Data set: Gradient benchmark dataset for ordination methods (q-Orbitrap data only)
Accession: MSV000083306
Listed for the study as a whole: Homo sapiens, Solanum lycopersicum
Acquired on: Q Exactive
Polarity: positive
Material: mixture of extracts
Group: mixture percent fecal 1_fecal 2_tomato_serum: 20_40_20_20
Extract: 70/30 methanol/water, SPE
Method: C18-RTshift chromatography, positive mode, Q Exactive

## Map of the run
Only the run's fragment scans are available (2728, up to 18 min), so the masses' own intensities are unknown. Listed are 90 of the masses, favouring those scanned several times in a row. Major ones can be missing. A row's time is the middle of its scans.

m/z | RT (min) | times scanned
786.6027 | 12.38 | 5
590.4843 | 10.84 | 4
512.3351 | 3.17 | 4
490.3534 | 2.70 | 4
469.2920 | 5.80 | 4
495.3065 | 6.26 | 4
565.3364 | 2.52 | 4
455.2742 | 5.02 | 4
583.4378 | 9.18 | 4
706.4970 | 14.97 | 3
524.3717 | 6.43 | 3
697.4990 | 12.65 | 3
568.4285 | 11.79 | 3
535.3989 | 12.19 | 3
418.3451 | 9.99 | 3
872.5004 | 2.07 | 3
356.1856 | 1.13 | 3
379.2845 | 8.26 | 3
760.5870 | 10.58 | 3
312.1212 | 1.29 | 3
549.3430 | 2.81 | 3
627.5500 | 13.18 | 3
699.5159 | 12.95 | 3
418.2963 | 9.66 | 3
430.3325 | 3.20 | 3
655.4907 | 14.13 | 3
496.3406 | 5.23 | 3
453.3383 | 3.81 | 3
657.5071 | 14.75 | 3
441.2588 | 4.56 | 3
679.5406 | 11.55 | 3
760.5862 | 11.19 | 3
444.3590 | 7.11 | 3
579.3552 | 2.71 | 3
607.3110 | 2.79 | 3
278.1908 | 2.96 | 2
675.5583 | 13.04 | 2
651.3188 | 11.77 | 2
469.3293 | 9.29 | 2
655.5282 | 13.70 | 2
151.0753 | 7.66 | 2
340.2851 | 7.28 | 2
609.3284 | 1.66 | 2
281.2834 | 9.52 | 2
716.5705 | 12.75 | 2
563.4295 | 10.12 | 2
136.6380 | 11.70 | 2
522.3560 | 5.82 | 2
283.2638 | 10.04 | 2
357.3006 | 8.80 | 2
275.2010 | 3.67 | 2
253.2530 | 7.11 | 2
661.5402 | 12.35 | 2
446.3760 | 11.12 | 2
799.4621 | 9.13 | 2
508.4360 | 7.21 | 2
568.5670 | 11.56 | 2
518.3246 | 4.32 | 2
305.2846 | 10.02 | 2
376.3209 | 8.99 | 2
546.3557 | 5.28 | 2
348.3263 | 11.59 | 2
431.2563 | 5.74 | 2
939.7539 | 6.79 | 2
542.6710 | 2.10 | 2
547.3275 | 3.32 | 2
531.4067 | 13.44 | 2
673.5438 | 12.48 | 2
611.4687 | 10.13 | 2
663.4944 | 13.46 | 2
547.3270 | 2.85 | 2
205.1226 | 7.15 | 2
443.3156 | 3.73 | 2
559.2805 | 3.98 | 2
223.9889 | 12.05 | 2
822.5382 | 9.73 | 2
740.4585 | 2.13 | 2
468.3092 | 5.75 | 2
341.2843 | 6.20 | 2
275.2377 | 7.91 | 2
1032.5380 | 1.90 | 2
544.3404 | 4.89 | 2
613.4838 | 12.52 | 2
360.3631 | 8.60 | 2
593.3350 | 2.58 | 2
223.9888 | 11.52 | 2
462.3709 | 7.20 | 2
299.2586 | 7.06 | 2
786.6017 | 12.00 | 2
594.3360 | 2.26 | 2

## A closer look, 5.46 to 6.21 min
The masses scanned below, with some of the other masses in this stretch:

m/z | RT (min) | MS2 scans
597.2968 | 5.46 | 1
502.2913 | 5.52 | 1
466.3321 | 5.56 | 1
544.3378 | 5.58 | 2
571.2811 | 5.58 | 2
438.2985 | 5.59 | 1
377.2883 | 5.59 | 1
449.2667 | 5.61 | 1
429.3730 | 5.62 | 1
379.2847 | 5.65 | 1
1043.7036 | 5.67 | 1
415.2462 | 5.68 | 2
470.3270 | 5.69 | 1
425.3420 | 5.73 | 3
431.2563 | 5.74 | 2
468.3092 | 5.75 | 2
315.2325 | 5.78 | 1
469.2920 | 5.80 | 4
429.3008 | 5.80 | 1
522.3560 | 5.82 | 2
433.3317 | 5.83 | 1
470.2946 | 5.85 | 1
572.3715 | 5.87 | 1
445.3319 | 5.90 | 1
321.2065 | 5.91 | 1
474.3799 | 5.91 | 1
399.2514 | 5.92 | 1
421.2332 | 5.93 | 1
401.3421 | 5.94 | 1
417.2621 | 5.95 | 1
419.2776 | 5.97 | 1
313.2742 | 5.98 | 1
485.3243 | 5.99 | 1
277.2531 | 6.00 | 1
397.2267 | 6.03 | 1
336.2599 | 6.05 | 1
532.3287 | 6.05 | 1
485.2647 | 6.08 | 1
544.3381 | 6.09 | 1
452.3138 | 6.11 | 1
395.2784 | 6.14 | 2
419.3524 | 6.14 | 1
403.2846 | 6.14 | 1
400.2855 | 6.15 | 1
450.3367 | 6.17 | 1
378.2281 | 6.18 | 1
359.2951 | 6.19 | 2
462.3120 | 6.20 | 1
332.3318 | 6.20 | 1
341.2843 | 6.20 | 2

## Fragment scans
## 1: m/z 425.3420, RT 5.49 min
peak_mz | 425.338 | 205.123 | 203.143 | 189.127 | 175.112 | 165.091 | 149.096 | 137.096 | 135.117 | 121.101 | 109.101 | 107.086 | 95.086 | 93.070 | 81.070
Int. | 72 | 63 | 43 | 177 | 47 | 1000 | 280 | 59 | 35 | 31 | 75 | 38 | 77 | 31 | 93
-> Tentatively alpha-Tocotrienol, CC(C)=CCCC(C)=CCCC(C)=CCCC1(C)CCc2c(C)c(O)c(C)c(C)c2O1 or a related isomer (C29H44O2, [M+H]+). Confidence 0.51.
Possible structures (probability):
alpha-Tocotrienol, CC(C)=CCCC(C)=CCCC(C)=CCCC1(C)CCc2c(C)c(O)c(C)c(C)c2O1 as [M+H]+ (0.25)
CC(C)=CCCC(C)=CCCC(C)=CCCC(C)(O)CCc1c(C)c(O)c(C)c(C)c1O as [M+H-H2O]+ (0.08)
CC(C)=CCCC(C)=CCCC(C)=CCCC(C)(O)CCc1c(C)c(C)c(O)c(O)c1C as [M+H-H2O]+ (0.07)
CC(C)=CCCC(C)=CCCC(C)=CCCC(C)(O)CCc1c(C)c(C)c(C)c(O)c1O as [M+H-H2O]+ (0.05)
C=CC(=C(C)CCC=C(C)CCCC(C)C)C1(C)CCc2c(C)c(O)c(C)c(C)c2O1 as [M+H]+ (0.05)
not listed (0.50)

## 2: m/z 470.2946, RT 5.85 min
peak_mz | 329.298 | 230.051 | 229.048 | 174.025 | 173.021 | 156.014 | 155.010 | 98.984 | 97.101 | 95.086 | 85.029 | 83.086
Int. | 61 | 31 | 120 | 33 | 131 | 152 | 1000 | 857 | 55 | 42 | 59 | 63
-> Ion formula probably C22H46O8P+. The selected precursor is its M+1 isotope peak. Confidence 0.52.

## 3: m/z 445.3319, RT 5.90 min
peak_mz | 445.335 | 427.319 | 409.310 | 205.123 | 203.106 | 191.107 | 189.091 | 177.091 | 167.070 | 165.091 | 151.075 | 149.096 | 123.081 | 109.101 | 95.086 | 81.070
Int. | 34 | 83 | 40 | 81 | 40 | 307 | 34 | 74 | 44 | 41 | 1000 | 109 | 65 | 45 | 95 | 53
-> Ion formula C28H45O4+; adduct and structure open. Confidence 1.00. Class: Prenol lipids.

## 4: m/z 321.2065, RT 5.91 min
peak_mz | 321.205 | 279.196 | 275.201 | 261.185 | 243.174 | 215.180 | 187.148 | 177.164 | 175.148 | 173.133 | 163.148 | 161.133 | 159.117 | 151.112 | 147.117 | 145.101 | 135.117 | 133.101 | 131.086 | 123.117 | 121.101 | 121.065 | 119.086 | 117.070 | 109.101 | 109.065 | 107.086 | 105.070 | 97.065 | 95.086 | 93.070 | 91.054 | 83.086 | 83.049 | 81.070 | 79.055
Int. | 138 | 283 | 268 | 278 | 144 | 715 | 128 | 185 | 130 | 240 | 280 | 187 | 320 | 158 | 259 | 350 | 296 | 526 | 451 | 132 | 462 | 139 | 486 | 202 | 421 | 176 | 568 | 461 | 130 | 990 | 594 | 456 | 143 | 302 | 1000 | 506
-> Ion formula C19H29O4+; adduct and structure open. Confidence 1.00.

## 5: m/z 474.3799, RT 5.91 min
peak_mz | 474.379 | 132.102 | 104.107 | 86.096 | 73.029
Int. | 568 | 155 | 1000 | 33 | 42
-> Ion formula probably C26H52NO6+. Confidence 0.89.

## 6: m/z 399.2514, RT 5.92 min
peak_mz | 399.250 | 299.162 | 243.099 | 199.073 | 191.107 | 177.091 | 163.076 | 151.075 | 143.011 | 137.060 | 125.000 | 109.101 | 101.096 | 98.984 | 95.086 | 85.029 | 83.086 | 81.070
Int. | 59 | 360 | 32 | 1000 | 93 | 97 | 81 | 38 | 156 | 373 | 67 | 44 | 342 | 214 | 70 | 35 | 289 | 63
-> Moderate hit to Tri(butoxyethyl)phosphate, C(CCC)OCCOP(=O)(OCCOCCCC)OCCOCCCC; C18H39O7P as [M+H]+. The formula is firmer than the structure.

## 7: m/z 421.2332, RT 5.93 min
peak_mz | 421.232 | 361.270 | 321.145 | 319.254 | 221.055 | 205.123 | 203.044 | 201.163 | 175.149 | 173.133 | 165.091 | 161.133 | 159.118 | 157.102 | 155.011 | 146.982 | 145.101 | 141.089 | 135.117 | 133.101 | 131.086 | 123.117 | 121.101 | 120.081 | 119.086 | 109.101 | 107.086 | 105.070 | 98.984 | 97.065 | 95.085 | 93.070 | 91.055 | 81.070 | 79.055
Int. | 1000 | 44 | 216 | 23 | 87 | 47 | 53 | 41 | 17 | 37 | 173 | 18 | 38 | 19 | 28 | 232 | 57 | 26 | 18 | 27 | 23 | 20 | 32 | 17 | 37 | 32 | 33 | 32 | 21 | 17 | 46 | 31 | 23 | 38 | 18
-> Appears at about the same time as scan 6, and the two masses fit one molecule, C18H39O7P, as [M+H]+ there and [M+Na]+ here. [M+Na]+ of C18H39O7P, probably Tri(butoxyethyl)phosphate, CCCCOCCOP(=O)(OCCOCCCC)OCCOCCCC. Confidence 0.81.
Possible structures for C18H39O7P [M+Na]+ (probability):
Tri(butoxyethyl)phosphate, CCCCOCCOP(=O)(OCCOCCCC)OCCOCCCC (0.81)
tris[2-(2-methylpropoxy)ethyl] phosphate, CC(C)COCCOP(=O)(OCCOCC(C)C)OCCOCC(C)C (0.05)
not listed (0.14)

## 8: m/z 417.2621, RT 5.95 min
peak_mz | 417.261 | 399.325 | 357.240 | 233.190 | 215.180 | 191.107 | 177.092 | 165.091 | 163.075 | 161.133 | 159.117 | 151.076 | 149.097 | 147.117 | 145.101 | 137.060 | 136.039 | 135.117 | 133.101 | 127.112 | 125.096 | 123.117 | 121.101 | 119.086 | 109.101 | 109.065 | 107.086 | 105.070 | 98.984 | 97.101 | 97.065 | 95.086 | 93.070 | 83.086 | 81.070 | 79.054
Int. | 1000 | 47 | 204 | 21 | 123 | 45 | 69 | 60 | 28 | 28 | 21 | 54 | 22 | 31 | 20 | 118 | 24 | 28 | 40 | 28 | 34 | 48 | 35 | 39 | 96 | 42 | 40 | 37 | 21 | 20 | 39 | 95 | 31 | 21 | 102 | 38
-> Likely formula C23H38O5 ([M+Na]+, ion C23H38NaO5+). Confidence 0.94.

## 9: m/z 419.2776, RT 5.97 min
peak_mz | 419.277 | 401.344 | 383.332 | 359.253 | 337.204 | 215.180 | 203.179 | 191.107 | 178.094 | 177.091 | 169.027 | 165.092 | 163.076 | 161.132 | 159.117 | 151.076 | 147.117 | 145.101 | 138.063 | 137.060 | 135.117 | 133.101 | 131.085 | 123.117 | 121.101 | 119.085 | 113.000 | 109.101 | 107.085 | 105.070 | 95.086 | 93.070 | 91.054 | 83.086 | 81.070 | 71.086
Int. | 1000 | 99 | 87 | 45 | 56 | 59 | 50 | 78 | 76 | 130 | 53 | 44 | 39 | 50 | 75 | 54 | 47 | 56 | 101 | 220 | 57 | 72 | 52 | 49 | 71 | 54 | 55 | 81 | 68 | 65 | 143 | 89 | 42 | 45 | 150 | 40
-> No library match. Formula: undetermined. Fragments with one fitting formula: 159.117 C12H15+, 109.101 C8H13+, 95.086 C7H11+, 93.070 C7H9+, 81.070 C6H9+.

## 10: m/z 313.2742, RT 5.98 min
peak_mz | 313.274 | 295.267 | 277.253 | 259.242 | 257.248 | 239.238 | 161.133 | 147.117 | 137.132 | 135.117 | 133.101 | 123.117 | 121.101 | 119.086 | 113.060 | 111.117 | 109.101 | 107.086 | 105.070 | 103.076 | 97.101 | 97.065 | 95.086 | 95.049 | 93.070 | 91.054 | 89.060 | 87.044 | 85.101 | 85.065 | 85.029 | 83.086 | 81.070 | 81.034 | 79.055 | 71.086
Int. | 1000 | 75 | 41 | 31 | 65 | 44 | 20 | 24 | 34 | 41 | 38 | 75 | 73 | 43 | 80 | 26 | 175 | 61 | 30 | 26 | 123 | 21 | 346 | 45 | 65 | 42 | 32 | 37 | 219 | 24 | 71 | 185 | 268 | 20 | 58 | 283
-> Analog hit: FA 18:2;O | [M+H]+ | delta +16.0313 | +CH4. Likely C19H36O3, observed as [M+H]+. The scaffold is a hypothesis.

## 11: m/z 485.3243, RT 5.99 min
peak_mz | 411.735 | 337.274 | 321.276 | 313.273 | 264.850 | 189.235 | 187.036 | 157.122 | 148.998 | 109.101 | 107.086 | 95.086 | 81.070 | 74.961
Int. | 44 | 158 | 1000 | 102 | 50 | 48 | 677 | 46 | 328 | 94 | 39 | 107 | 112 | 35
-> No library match. Formula: undetermined. Fragments with one fitting formula: 109.101 C8H13+, 95.086 C7H11+, 81.070 C6H9+.

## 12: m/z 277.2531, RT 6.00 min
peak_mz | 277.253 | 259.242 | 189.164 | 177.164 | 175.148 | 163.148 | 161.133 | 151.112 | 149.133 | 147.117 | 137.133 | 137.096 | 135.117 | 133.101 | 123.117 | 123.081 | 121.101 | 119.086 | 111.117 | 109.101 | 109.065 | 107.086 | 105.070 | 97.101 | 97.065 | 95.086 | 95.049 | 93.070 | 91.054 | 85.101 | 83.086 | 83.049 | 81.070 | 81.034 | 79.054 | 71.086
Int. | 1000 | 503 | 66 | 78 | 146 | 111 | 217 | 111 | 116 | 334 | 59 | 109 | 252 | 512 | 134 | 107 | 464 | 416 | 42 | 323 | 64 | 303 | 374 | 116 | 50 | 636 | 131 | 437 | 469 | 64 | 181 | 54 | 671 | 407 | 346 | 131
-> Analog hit: FA 18:1 | [M+H-H2O]+ | delta +12.0000 | +C. That gives C19H33O+. Treat the relationship as a lead only.

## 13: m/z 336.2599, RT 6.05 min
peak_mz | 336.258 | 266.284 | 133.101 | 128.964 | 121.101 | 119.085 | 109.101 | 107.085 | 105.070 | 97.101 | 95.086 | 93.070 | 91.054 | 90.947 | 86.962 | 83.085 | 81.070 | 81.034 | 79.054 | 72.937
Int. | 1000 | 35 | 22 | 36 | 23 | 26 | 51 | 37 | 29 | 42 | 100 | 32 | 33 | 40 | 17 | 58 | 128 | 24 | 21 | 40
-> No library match. Formula: undetermined. Fragments with one fitting formula: 109.101 C8H13+, 97.101 C7H13+, 95.086 C7H11+, 83.085 C6H11+, 81.070 C6H9+.

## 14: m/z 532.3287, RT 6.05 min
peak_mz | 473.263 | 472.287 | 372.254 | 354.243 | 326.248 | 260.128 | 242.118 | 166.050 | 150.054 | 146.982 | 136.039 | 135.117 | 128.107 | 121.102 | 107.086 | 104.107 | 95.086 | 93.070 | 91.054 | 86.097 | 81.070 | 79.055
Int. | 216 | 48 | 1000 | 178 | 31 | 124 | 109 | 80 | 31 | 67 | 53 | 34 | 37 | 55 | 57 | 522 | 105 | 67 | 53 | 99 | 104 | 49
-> Ion formula C30H46NO7+; adduct and structure open. Confidence 0.91.

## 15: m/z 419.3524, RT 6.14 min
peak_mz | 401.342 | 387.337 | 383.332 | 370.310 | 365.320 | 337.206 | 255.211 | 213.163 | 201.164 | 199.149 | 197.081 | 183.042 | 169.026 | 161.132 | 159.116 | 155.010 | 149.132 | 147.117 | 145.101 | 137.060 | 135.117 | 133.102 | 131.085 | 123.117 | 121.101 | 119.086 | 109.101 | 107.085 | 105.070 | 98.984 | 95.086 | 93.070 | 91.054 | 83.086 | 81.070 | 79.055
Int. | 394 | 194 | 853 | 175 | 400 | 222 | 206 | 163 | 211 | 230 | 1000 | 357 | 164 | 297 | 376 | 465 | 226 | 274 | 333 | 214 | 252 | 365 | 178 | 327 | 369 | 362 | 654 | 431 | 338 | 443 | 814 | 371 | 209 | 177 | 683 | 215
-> Ion formula C27H47O3+; adduct and structure open. Confidence 1.00. Class: Steroids and steroid derivatives.

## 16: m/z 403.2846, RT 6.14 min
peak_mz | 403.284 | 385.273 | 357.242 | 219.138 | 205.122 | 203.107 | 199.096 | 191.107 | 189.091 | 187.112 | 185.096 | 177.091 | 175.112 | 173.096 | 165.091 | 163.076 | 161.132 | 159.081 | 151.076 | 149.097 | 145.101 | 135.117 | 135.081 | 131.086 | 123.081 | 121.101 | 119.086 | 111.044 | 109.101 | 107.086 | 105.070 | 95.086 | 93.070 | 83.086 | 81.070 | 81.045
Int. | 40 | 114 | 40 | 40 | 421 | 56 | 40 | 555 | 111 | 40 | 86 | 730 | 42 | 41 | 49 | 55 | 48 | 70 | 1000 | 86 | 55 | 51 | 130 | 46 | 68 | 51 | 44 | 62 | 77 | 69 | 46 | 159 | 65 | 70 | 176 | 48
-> Ion formula C25H39O4+; adduct and structure open. Confidence 0.99. Class: Prenol lipids.

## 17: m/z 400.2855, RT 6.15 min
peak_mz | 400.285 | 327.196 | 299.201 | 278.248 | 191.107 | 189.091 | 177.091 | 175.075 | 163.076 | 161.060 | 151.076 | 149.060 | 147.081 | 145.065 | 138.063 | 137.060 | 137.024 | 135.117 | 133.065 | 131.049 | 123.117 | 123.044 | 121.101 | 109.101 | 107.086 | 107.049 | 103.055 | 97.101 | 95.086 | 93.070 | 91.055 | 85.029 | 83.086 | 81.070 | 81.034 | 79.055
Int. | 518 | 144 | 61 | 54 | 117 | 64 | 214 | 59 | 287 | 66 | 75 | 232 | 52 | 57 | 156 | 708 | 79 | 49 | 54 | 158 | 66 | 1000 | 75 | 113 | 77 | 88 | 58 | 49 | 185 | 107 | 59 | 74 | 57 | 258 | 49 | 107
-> Ion formula C25H38NO3+; adduct and structure open. Confidence 0.99.

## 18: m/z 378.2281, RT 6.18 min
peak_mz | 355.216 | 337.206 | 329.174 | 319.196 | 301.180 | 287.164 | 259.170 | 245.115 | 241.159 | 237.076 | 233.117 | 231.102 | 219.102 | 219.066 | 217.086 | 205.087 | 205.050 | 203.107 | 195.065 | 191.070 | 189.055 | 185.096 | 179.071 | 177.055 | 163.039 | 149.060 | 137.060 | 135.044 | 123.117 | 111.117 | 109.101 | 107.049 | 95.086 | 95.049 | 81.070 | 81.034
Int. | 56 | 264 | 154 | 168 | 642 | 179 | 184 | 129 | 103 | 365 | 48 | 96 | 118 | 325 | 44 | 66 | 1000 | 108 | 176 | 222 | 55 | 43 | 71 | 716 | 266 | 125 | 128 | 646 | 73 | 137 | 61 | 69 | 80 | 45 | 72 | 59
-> Likely formula C21H28O5 ([M+NH4]+, ion C21H32NO5+). Confidence 0.98. Class: Prenol lipids.

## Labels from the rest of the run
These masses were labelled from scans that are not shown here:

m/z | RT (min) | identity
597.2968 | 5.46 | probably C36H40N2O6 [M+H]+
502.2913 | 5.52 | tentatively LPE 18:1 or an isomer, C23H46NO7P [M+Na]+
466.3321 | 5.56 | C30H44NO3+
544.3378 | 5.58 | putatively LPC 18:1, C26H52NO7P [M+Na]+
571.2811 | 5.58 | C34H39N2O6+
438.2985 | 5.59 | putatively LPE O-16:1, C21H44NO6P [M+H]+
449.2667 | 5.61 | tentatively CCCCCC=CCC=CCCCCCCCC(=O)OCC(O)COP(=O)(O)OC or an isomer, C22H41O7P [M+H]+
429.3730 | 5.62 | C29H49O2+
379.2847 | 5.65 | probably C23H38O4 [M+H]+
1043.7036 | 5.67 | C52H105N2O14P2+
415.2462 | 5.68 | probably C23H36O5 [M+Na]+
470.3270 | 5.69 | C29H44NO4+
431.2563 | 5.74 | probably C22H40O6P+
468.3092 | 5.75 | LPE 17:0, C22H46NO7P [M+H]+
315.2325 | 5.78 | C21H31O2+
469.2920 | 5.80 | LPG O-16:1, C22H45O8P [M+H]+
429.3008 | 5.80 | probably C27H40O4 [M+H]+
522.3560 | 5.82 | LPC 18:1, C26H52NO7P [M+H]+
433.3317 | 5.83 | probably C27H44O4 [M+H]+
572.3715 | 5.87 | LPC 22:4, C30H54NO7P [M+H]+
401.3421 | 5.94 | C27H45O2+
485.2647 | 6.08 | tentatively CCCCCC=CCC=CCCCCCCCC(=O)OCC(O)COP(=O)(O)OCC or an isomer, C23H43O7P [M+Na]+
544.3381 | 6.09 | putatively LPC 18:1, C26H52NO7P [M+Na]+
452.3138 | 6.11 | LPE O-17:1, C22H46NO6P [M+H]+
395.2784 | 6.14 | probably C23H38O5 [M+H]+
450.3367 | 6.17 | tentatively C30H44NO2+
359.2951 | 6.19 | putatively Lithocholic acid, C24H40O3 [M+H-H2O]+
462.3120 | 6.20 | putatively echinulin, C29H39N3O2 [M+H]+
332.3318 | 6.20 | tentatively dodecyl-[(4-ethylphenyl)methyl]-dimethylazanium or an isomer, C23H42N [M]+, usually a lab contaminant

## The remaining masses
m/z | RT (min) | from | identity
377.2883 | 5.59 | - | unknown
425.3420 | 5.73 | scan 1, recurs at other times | tentatively alpha-Tocotrienol or an isomer, C29H44O2 [M+H]+ (perhaps background, or a peak's tail)
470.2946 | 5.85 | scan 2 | perhaps an isotope peak of C22H46O8P+
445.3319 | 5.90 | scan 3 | C28H45O4+
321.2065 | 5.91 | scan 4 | C19H29O4+
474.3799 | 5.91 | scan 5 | tentatively C26H52NO6+
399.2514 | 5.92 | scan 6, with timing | probably [M+H]+ of the molecule that gives 421.2332 (likely Tri(butoxyethyl)phosphate), usually a lab contaminant
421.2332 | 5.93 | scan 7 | likely Tri(butoxyethyl)phosphate, C18H39O7P [M+Na]+, usually a lab contaminant
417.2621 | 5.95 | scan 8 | probably C23H38O5 [M+Na]+
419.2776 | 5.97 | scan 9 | unknown
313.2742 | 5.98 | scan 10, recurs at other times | probably C19H36O3 [M+H]+ (perhaps background, or a peak's tail)
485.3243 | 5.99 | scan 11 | unknown
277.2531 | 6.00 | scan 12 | C19H33O+
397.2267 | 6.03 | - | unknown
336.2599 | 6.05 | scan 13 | unknown
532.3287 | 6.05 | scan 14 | C30H46NO7+
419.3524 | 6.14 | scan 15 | C27H47O3+
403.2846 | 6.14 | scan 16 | C25H39O4+
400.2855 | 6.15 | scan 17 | C25H38NO3+
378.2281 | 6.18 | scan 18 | probably C21H28O5 [M+NH4]+
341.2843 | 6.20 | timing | probably [M+H-2H2O]+ of the molecule that gives 359.2951 (putatively Lithocholic acid)

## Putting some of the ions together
- At 5.93 min, 2 masses probably come from one molecule, likely Tri(butoxyethyl)phosphate (C18H39O7P), usually a lab contaminant: 421.2332 [M+Na]+ and 399.2514 [M+H]+.
- At 6.19 min, 2 masses probably come from one molecule, putatively Lithocholic acid (C24H40O3): 359.2951 [M+H-H2O]+ and 341.2843 [M+H-2H2O]+.